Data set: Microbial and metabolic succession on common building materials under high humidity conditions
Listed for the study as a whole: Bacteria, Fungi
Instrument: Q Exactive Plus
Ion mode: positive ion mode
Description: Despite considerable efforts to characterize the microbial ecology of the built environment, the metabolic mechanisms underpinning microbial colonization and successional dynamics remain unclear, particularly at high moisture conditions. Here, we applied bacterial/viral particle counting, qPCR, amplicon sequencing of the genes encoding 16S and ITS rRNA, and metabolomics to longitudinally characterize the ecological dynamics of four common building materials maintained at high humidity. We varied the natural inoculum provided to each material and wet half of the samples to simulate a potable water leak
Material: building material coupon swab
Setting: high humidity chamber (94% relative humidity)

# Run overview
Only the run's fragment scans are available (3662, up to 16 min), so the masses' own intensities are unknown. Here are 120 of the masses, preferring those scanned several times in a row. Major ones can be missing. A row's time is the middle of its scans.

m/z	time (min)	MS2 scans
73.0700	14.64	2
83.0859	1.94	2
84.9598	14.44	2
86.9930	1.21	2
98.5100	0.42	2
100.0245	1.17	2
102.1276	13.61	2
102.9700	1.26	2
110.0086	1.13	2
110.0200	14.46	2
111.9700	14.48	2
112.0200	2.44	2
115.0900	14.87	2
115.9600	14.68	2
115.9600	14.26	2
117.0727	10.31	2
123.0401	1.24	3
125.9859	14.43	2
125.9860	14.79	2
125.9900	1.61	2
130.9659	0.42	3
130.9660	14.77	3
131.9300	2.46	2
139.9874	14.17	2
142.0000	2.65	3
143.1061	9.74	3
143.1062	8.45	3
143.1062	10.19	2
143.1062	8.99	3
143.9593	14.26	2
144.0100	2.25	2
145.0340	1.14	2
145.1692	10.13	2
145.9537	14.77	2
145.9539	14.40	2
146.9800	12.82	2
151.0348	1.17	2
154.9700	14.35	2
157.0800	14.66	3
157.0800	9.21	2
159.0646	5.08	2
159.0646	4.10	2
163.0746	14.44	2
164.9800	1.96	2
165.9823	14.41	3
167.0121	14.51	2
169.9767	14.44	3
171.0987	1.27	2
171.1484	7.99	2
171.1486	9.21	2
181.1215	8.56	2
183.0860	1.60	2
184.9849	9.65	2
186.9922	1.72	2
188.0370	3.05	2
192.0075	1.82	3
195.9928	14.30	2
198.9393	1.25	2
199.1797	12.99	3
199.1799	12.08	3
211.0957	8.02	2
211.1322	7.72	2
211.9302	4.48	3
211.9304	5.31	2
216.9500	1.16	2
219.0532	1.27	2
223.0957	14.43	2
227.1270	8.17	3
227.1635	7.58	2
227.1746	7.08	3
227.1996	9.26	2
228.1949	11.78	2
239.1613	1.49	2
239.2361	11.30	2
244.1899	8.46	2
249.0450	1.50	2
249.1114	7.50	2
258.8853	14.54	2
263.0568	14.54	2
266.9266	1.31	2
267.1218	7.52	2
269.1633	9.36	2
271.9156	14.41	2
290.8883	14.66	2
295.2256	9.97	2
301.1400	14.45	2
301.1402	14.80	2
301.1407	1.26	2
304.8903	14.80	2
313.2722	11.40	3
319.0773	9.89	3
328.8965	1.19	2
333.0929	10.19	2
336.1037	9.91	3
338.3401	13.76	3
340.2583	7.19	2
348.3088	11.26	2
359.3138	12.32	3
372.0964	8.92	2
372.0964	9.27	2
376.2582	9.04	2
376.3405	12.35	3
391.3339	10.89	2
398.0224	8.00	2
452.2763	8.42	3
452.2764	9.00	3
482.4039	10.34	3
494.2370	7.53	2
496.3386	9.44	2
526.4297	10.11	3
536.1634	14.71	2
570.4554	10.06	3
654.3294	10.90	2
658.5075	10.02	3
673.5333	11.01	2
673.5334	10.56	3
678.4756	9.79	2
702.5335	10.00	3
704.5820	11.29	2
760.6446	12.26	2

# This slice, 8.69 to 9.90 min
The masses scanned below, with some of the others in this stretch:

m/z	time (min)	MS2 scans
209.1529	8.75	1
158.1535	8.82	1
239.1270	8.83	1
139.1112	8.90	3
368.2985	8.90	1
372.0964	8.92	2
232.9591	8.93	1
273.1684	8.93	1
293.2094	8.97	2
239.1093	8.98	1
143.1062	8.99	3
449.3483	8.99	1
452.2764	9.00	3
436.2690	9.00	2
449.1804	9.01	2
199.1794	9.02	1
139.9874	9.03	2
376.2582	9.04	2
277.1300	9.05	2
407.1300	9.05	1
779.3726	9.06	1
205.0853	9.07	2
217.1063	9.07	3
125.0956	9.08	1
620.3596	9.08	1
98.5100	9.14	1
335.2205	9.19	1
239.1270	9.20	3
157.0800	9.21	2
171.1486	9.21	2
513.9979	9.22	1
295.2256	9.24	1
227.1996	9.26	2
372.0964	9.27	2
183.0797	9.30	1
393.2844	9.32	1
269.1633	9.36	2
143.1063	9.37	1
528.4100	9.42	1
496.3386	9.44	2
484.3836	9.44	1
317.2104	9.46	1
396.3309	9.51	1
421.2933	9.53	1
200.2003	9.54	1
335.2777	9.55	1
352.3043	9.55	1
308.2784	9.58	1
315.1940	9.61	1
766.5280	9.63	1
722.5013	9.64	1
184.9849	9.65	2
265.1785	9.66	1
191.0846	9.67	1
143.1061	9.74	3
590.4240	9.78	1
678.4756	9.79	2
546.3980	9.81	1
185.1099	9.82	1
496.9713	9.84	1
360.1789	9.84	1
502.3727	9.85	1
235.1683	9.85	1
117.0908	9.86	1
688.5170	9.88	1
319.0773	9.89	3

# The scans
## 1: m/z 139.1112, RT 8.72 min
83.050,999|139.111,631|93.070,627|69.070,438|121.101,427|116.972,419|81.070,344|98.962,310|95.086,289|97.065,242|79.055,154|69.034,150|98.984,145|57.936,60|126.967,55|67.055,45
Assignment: Ion formula C9H15O+; adduct and structure open.
Peaks: 67.055 C5H7+; 69.034 C4H5O+; 69.070 C5H9+; 79.055 C6H7+; 81.070 C6H9+; 83.050 C5H7O+; 93.070 C7H9+; 95.086 C7H11+; 97.065 C6H9O+; 121.101 C9H13+; 139.111 C9H15O+ (precursor)
Candidates for C9H14O [M+H]+, with the chance of each: 2,4-Nonadienal, CCCCC=CC=CC=O, p=0.15; Isophorone, CC1=CC(=O)CC(C)(C)C1, p=0.10; CC(C)C1C=CC(=O)CC1, p=0.04; other, p=0.71

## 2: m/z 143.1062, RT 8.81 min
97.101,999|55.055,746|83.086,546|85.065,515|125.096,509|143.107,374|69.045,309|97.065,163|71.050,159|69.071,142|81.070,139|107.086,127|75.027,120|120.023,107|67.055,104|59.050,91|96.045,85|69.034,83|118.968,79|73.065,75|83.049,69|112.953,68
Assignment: C8H15O2+; most likely C8H14O2 as [M+H]+. No structure assigned.
Peaks: 55.055 C4H7+; 59.050 C3H7O+; 67.055 C5H7+; 69.034 C4H5O+; 69.071 C5H9+; 71.050 C4H7O+; 73.065 C4H9O+; 81.070 C6H9+; 83.049 C5H7O+; 83.086 C6H11+; 85.065 C5H9O+; 97.065 C6H9O+; 97.101 C7H13+; 107.086 C8H11+; 125.096 C8H13O+; 143.107 C8H15O2+ (precursor)

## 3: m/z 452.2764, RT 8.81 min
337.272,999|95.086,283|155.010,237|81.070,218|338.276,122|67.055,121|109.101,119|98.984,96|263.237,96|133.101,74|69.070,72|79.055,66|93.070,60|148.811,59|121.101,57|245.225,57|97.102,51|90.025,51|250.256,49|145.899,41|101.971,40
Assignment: Ion formula C21H43NO7P+; adduct and structure open. Class: Glycerophospholipids.
Peaks: 67.055 C5H7+; 69.070 C5H9+; 79.055 C6H7+; 81.070 C6H9+; 93.070 C7H9+; 95.086 C7H11+; 97.102 C7H13+; 98.984 H4O4P+; 109.101 C8H13+; 121.101 C9H13+; 133.101 C10H13+; 155.010 C3H8O5P+; 245.225 C18H29+; 263.237 C18H31O+

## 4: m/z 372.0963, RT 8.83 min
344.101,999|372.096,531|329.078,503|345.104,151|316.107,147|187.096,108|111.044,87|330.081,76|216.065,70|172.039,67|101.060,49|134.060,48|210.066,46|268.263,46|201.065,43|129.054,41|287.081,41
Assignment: C21H14N3O4+; most likely C21H13N3O4 as [M+H]+. No structure assigned.
Peaks: 172.039 C10H6NO2+; 201.065 C11H9N2O2+; 210.066 C12H8N3O+; 287.081 C18H11N2O2+; 316.107 C19H14N3O2+; 344.101 C20H14N3O3+; 372.096 C21H14N3O4+ (precursor)
Candidates for C21H13N3O4 [M+H]+, with the chance of each: CN1C(=O)C2(c3ccccc31)c1c(c3ccccc3oc1=O)OC(=N)C2C#N, p=0.09; Cc1cccc2c1NC(=O)C21C(C#N)=C(N)Oc2c1c(=O)oc1ccccc21, p=0.07; other, p=0.84

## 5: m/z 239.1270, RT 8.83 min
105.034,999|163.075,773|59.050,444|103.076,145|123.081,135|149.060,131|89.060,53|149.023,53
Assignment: C13H19O4+; most likely C13H18O4 as [M+H]+. No structure assigned.
Peaks: 59.050 C3H7O+; 89.060 C4H9O2+; 103.076 C5H11O2+; 105.034 C7H5O+; 123.081 C8H11O+; 149.060 C9H9O2+; 163.075 C10H11O2+
Candidates for C13H18O4 [M+H]+, with the chance of each: 2-[2-(2-methoxyethoxy)ethoxy]-1-phenylethanone, COCCOCCOCC(=O)c1ccccc1, p=0.14; 1-(2-hydroxypropoxy)propan-2-yl benzoate, CC(O)COCC(C)OC(=O)c1ccccc1, p=0.09; other, p=0.77

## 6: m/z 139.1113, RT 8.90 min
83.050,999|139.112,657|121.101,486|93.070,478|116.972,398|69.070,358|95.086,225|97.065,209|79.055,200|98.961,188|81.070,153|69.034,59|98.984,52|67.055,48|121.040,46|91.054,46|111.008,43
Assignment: Ion formula C9H15O+; adduct and structure open.
Peaks: 67.055 C5H7+; 69.034 C4H5O+; 69.070 C5H9+; 79.055 C6H7+; 81.070 C6H9+; 83.050 C5H7O+; 91.054 C7H7+; 93.070 C7H9+; 95.086 C7H11+; 97.065 C6H9O+; 121.101 C9H13+; 139.112 C9H15O+ (precursor)
Candidates for C9H14O [M+H]+, with the chance of each: 2,4-Nonadienal, CCCCC=CC=CC=O, p=0.15; Isophorone, CC1=CC(=O)CC(C)(C)C1, p=0.10; CC(C)C1C=CC(=O)CC1, p=0.04; other, p=0.71

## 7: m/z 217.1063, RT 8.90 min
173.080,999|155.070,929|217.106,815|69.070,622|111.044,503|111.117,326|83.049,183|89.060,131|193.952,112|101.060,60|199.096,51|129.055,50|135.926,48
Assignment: Ion formula C10H17O5+; adduct and structure open.
Peaks: 69.070 C5H9+; 83.049 C5H7O+; 89.060 C4H9O2+; 101.060 C5H9O2+; 111.044 C6H7O2+; 111.117 C8H15+; 129.055 C6H9O3+; 155.070 C8H11O3+; 173.080 C8H13O4+; 199.096 C10H15O4+; 217.106 C10H17O5+ (precursor)

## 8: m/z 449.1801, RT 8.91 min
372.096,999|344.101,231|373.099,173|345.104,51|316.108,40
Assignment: Ion formula C27H26N2NaO3+; adduct and structure open. This ion alone may not settle the call.
Peaks: 316.108 C22H15NNa+; 344.101 C23H15NNaO+

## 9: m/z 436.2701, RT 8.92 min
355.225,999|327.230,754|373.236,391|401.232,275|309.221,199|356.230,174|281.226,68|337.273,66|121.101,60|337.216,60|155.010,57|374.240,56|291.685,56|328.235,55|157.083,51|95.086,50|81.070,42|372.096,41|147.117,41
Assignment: C24H38NO6+; most likely C24H34O6 as [M+NH4]+. No structure assigned.
Peaks: 81.070 C6H9+; 95.086 C7H11+; 121.101 C9H13+; 147.117 C11H15+; 281.226 C21H29+; 309.221 C22H29O+; 327.230 C22H31O2+; 337.216 C23H29O2+; 337.273 C21H37O3+; 355.225 C23H31O3+; 373.236 C23H33O4+; 401.232 C24H33O5+
Candidates for C24H34O6 [M+NH4]+, with the chance of each: CC(C)C1=CC23CCC4C(C)(C(=O)O)CCCC4(C)C2CC1C(C(=O)O)C3C(=O)O, p=0.41; CC(C)C1=CC23CCC4C(C)(C(=O)O)CCCC4(C)C2CC1C(OC=O)C3C(=O)O, p=0.11; CC(C)C12C=C3C(CC4C(C)(C(=O)O)CCCC4(C)C3CC1)C(C(=O)O)C2C(=O)O, p=0.07; CC(C)C1=CC23CCC4C(C)(C(=O)O)CCCC4(C)C2CC1C(OC=O)C3OC=O, p=0.04; O=C(O)C1(CCCCCc2cc(O)c(O)cc2CCCCCC2(C(=O)O)CC2)CC1, p=0.03; other, p=0.34

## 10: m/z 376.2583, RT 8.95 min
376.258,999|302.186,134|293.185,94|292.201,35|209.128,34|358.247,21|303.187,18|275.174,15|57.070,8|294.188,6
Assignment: Ion formula C21H34N3O3+; adduct and structure open.
Peaks: 57.070 C4H9+; 209.128 C11H17N2O2+; 275.174 C16H23N2O2+; 292.201 C16H26N3O2+; 293.185 C16H25N2O3+; 302.186 C17H24N3O2+; 358.247 C21H32N3O2+; 376.258 C21H34N3O3+ (precursor)

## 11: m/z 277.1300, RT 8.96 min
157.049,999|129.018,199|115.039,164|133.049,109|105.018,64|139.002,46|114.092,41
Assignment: [M+H]+, C12H20O7, CCOC(=O)CC(O)(CC(=O)OCC)C(=O)OCC, Triethyl citrate [level 2].
Peaks: 105.018 C3H5O4+; 115.039 C5H7O3+; 129.018 C5H5O4+; 133.049 C5H9O4+; 157.049 C7H9O4+

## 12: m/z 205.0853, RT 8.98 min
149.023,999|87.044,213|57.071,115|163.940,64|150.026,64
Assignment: Ion formula C12H13O3+; adduct and structure open.
Peaks: 57.071 C4H9+; 87.044 C4H7O2+; 149.023 C8H5O3+

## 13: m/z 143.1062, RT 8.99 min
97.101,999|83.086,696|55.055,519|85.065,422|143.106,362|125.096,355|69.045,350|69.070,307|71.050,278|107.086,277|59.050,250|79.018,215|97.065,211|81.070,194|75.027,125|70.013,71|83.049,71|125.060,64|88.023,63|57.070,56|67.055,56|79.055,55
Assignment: C8H15O2+; most likely C8H14O2 as [M+H]+. No structure assigned.
Peaks: 55.055 C4H7+; 57.070 C4H9+; 59.050 C3H7O+; 67.055 C5H7+; 69.070 C5H9+; 71.050 C4H7O+; 79.055 C6H7+; 81.070 C6H9+; 83.049 C5H7O+; 83.086 C6H11+; 85.065 C5H9O+; 97.065 C6H9O+; 97.101 C7H13+; 107.086 C8H11+; 125.096 C8H13O+; 143.106 C8H15O2+ (precursor)

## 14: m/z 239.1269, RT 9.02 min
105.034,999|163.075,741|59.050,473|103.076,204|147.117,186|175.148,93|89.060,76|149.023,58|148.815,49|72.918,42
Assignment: C13H19O4+; most likely C13H18O4 as [M+H]+. No structure assigned.
Peaks: 59.050 C3H7O+; 89.060 C4H9O2+; 103.076 C5H11O2+; 105.034 C7H5O+; 147.117 C11H15+; 163.075 C10H11O2+
Candidates for C13H18O4 [M+H]+, with the chance of each: 2-[2-(2-methoxyethoxy)ethoxy]-1-phenylethanone, COCCOCCOCC(=O)c1ccccc1, p=0.14; 1-(2-hydroxypropoxy)propan-2-yl benzoate, CC(O)COCC(C)OC(=O)c1ccccc1, p=0.09; other, p=0.77

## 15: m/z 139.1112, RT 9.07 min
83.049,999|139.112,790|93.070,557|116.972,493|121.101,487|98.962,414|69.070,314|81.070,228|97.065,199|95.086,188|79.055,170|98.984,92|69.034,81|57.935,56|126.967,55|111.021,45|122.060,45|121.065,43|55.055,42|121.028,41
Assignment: Ion formula C9H15O+; adduct and structure open.
Peaks: 55.055 C4H7+; 69.034 C4H5O+; 69.070 C5H9+; 79.055 C6H7+; 81.070 C6H9+; 83.049 C5H7O+; 93.070 C7H9+; 95.086 C7H11+; 97.065 C6H9O+; 121.101 C9H13+; 139.112 C9H15O+ (precursor)

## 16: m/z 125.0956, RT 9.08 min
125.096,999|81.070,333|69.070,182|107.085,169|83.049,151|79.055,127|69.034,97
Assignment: Ion formula C8H13O+; adduct and structure open.
Peaks: 69.034 C4H5O+; 69.070 C5H9+; 79.055 C6H7+; 81.070 C6H9+; 83.049 C5H7O+; 107.085 C8H11+; 125.096 C8H13O+ (precursor)

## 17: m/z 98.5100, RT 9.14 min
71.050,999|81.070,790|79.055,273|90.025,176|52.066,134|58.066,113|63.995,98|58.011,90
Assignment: Formula: undetermined. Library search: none.

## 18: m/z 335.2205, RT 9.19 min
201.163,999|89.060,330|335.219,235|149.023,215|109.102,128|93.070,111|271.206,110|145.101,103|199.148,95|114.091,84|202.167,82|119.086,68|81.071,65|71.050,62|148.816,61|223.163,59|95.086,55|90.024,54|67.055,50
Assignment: C20H31O4+; most likely C20H30O4 as [M+H]+. No structure assigned. This scan alone may not settle the call.
Peaks: 67.055 C5H7+; 71.050 C4H7O+; 81.071 C6H9+; 93.070 C7H9+; 95.086 C7H11+; 109.102 C8H13+; 119.086 C9H11+; 145.101 C11H13+; 149.023 C8H5O3+; 199.148 C15H19+; 201.163 C15H21+; 271.206 C19H27O+; 335.219 C20H31O4+ (precursor)

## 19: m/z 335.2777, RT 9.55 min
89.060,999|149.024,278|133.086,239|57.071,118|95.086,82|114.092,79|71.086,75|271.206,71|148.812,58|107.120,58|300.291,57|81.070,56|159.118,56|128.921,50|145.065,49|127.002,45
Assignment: Ion formula probably C18H39O5+. This scan alone may not settle the call.
Peaks: 57.071 C4H9+; 71.086 C5H11+; 81.070 C6H9+; 95.086 C7H11+; 159.118 C12H15+
Candidates for C18H38O5 [M+H]+, with the chance of each: 2-[2-[2-(2-decoxyethoxy)ethoxy]ethoxy]ethanol, CCCCCCCCCCOCCOCCOCCOCCO, p=0.29; other, p=0.71

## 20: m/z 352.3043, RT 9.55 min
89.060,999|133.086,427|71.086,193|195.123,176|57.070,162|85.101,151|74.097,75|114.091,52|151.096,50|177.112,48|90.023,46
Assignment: Tentatively 2-[2-[2-(2-decoxyethoxy)ethoxy]ethoxy]ethanol, CCCCCCCCCCOCCOCCOCCOCCO or a related isomer (C18H38O5, [M+NH4]+). Class: Organooxygen compounds.
Peaks: 57.070 C4H9+; 71.086 C5H11+; 85.101 C6H13+; 151.096 C6H15O4+; 195.123 C8H19O5+

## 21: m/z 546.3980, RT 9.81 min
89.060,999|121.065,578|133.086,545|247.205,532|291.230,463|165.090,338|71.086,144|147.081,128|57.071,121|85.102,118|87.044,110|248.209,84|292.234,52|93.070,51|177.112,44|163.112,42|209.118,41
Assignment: Tentatively CCCCCCCCCc1ccc(OCCOCCOCCOCCOCCOCCOCCO)cc1 or a related isomer (C29H52O8, [M+NH4]+). Class: Benzene and substituted derivatives.
Peaks: 57.071 C4H9+; 71.086 C5H11+; 85.102 C6H13+; 87.044 C4H7O2+; 93.070 C7H9+; 121.065 C8H9O+; 147.081 C10H11O+; 163.112 C11H15O+; 165.090 C10H13O2+; 209.118 C12H17O3+; 247.205 C17H27O+; 291.230 C19H31O2+
Candidates for C29H52O8 [M+NH4]+, with the chance of each: CCCCCCCCCc1ccc(OCCOCCOCCOCCOCCOCCOCCO)cc1, p=0.22; CCCCCCC(C)(C)c1ccc(OCCOCCOCCOCCOCCOCCOCCO)cc1, p=0.18; other, p=0.60

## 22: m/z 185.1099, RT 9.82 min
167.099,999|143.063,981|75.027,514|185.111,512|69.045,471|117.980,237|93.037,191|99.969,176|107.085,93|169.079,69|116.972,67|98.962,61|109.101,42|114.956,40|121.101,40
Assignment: Neutral losses: H2O to 167.099, C3H6 to 143.063. Small ions: 107.085 C8H11+, 69.045 C3H5N2+. Formula: undetermined. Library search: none.

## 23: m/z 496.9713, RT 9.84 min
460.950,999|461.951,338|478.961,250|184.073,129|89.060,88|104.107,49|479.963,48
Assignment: Likely inorganic or metal-containing ion.

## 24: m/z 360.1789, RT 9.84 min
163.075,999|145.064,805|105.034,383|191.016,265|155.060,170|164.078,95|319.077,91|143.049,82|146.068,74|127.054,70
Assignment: C20H26NO5+; most likely C20H22O5 as [M+NH4]+. No structure assigned.
Peaks: 105.034 C7H5O+; 127.054 C10H7+; 143.049 C10H7O+; 145.064 C10H9O+; 163.075 C10H11O2+

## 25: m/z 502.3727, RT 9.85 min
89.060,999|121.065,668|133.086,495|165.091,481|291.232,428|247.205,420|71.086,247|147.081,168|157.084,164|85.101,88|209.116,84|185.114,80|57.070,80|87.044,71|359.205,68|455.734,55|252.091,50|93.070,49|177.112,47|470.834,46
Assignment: Tentatively CCCCCCCCCc1ccc(OCCOCCOCCOCCOCCOCCO)cc1 or a related isomer (C27H48O7, [M+NH4]+).
Peaks: 57.070 C4H9+; 71.086 C5H11+; 85.101 C6H13+; 87.044 C4H7O2+; 93.070 C7H9+; 121.065 C8H9O+; 147.081 C10H11O+; 165.091 C10H13O2+; 209.116 C12H17O3+; 247.205 C17H27O+; 359.205 C18H31O7+
Candidates for C27H48O7 [M+NH4]+, with the chance of each: CCCCCCCCCc1ccc(OCCOCCOCCOCCOCCOCCO)cc1, p=0.41; CCCCCCC(C)(C)c1ccc(OCCOCCOCCOCCOCCOCCO)cc1, p=0.15; CCCCCCCCCc1ccccc1OCCOCCOCCOCCOCCOCCO, p=0.05; other, p=0.39

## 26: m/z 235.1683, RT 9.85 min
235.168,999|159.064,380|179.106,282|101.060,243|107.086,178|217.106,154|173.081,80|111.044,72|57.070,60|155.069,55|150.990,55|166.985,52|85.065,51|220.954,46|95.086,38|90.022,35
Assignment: C15H23O2+; most likely C15H22O2 as [M+H]+. No structure assigned. Class: Benzene and substituted derivatives.
Peaks: 57.070 C4H9+; 85.065 C5H9O+; 95.086 C7H11+; 101.060 C5H9O2+; 107.086 C8H11+; 111.044 C6H7O2+; 179.106 C11H15O2+; 235.168 C15H23O2+ (precursor)
Candidates for C15H22O2 [M+H]+, with the chance of each: 3,5-Ditert-butyl-4-hydroxybenzaldehyde, CC(C)(C)c1cc(C=O)cc(C(C)(C)C)c1O, p=0.30; 3,5-Di-tert-butylsalicylaldehyde, CC(C)(C)c1cc(C=O)c(O)c(C(C)(C)C)c1, p=0.07; other, p=0.63

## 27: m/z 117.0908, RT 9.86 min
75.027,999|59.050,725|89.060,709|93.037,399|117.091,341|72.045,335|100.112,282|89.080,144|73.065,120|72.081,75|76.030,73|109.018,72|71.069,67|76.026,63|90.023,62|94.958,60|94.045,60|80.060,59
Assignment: Ion formula C6H13O2+; adduct and structure open. May be an in-source fragment. Some main peaks are unassigned, so the spectrum may be mixed.

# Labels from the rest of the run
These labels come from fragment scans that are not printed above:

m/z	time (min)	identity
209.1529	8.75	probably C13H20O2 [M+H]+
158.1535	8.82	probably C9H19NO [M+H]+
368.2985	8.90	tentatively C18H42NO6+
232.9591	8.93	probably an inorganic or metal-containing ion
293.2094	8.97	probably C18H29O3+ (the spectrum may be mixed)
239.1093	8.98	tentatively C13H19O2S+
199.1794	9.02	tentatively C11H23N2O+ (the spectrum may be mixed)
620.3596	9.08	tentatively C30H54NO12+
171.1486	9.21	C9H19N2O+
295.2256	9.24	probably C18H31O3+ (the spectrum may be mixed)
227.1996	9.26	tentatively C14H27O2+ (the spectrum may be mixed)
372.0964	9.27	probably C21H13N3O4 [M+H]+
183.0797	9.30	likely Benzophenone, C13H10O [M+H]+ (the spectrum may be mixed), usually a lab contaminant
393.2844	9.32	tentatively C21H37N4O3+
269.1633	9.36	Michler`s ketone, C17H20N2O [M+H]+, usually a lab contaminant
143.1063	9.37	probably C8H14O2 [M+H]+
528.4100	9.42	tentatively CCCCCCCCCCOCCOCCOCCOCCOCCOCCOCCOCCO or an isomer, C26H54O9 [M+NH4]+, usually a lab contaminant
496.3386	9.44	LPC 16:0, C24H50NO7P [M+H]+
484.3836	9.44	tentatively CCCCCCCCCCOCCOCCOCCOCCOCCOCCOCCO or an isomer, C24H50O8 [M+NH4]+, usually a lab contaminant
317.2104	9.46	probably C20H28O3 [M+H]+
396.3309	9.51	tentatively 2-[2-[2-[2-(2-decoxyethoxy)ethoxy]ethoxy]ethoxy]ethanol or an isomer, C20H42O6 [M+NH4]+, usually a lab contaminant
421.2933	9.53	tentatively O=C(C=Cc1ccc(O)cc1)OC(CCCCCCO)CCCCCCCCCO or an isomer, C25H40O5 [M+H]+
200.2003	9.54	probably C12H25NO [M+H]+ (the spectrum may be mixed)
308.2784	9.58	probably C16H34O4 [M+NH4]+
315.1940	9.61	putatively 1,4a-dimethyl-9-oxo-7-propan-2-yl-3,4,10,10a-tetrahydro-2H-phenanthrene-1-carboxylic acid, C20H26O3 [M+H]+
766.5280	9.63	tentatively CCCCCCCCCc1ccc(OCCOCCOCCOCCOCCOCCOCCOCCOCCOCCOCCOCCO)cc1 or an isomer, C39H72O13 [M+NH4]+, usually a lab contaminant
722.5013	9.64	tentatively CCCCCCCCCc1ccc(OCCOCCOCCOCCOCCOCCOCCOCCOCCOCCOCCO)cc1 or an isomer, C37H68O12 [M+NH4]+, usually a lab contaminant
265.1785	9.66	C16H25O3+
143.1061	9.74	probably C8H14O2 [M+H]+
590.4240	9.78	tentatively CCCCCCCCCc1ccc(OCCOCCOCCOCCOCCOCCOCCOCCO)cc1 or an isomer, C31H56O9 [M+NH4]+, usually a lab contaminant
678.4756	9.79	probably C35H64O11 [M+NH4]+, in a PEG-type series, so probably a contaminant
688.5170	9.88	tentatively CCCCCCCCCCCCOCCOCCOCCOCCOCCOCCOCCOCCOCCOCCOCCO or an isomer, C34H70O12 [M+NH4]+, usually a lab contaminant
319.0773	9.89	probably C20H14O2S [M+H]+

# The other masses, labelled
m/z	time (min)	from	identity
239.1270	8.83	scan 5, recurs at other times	probably C13H18O4 [M+H]+ (perhaps background, or a peak's tail)
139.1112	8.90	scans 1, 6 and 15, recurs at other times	C9H15O+ (perhaps background, or a peak's tail)
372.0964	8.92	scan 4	probably C21H13N3O4 [M+H]+
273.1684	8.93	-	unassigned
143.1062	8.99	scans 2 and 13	probably C8H14O2 [M+H]+
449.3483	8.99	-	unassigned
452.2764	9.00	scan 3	C21H43NO7P+
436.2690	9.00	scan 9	probably C24H34O6 [M+NH4]+
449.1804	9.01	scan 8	probably C27H26N2NaO3+
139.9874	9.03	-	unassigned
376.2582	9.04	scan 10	C21H34N3O3+
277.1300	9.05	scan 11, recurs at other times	putatively Triethyl citrate, C12H20O7 [M+H]+, usually a lab contaminant (perhaps background, or a peak's tail)
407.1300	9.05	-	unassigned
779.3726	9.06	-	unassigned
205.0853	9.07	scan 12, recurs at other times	C12H13O3+ (perhaps background, or a peak's tail)
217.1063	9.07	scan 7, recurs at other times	C10H17O5+ (perhaps background, or a peak's tail)
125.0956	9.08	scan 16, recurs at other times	C8H13O+ (perhaps background, or a peak's tail)
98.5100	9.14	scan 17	unassigned
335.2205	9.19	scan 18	probably C20H30O4 [M+H]+
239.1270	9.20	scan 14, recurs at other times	probably C13H18O4 [M+H]+ (perhaps background, or a peak's tail)
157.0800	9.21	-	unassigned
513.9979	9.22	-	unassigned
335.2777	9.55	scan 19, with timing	probably [M+H]+ of the molecule that gives 352.3043 (C18H38O5), usually a lab contaminant
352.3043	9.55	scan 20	tentatively 2-[2-[2-(2-decoxyethoxy)ethoxy]ethoxy]ethanol or an isomer, C18H38O5 [M+NH4]+, usually a lab contaminant
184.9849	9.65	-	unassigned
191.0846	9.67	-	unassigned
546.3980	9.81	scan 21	tentatively CCCCCCCCCc1ccc(OCCOCCOCCOCCOCCOCCOCCO)cc1 or an isomer, C29H52O8 [M+NH4]+, usually a lab contaminant
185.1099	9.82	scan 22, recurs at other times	unassigned (perhaps background, or a peak's tail)
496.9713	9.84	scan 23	probably an inorganic or metal-containing ion
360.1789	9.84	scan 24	probably C20H22O5 [M+NH4]+
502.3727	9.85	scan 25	tentatively CCCCCCCCCc1ccc(OCCOCCOCCOCCOCCOCCO)cc1 or an isomer, C27H48O7 [M+NH4]+, usually a lab contaminant
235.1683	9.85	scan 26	probably C15H22O2 [M+H]+
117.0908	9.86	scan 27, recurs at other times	probably C6H13O2+ (the spectrum may be mixed) (perhaps background, or a peak's tail)

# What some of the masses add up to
- At 9.55 min, 2 masses probably come from one molecule, tentatively 2-[2-[2-(2-decoxyethoxy)ethoxy]ethoxy]ethanol or an isomer (C18H38O5), usually a lab contaminant: 352.3043 [M+NH4]+ and 335.2777 [M+H]+.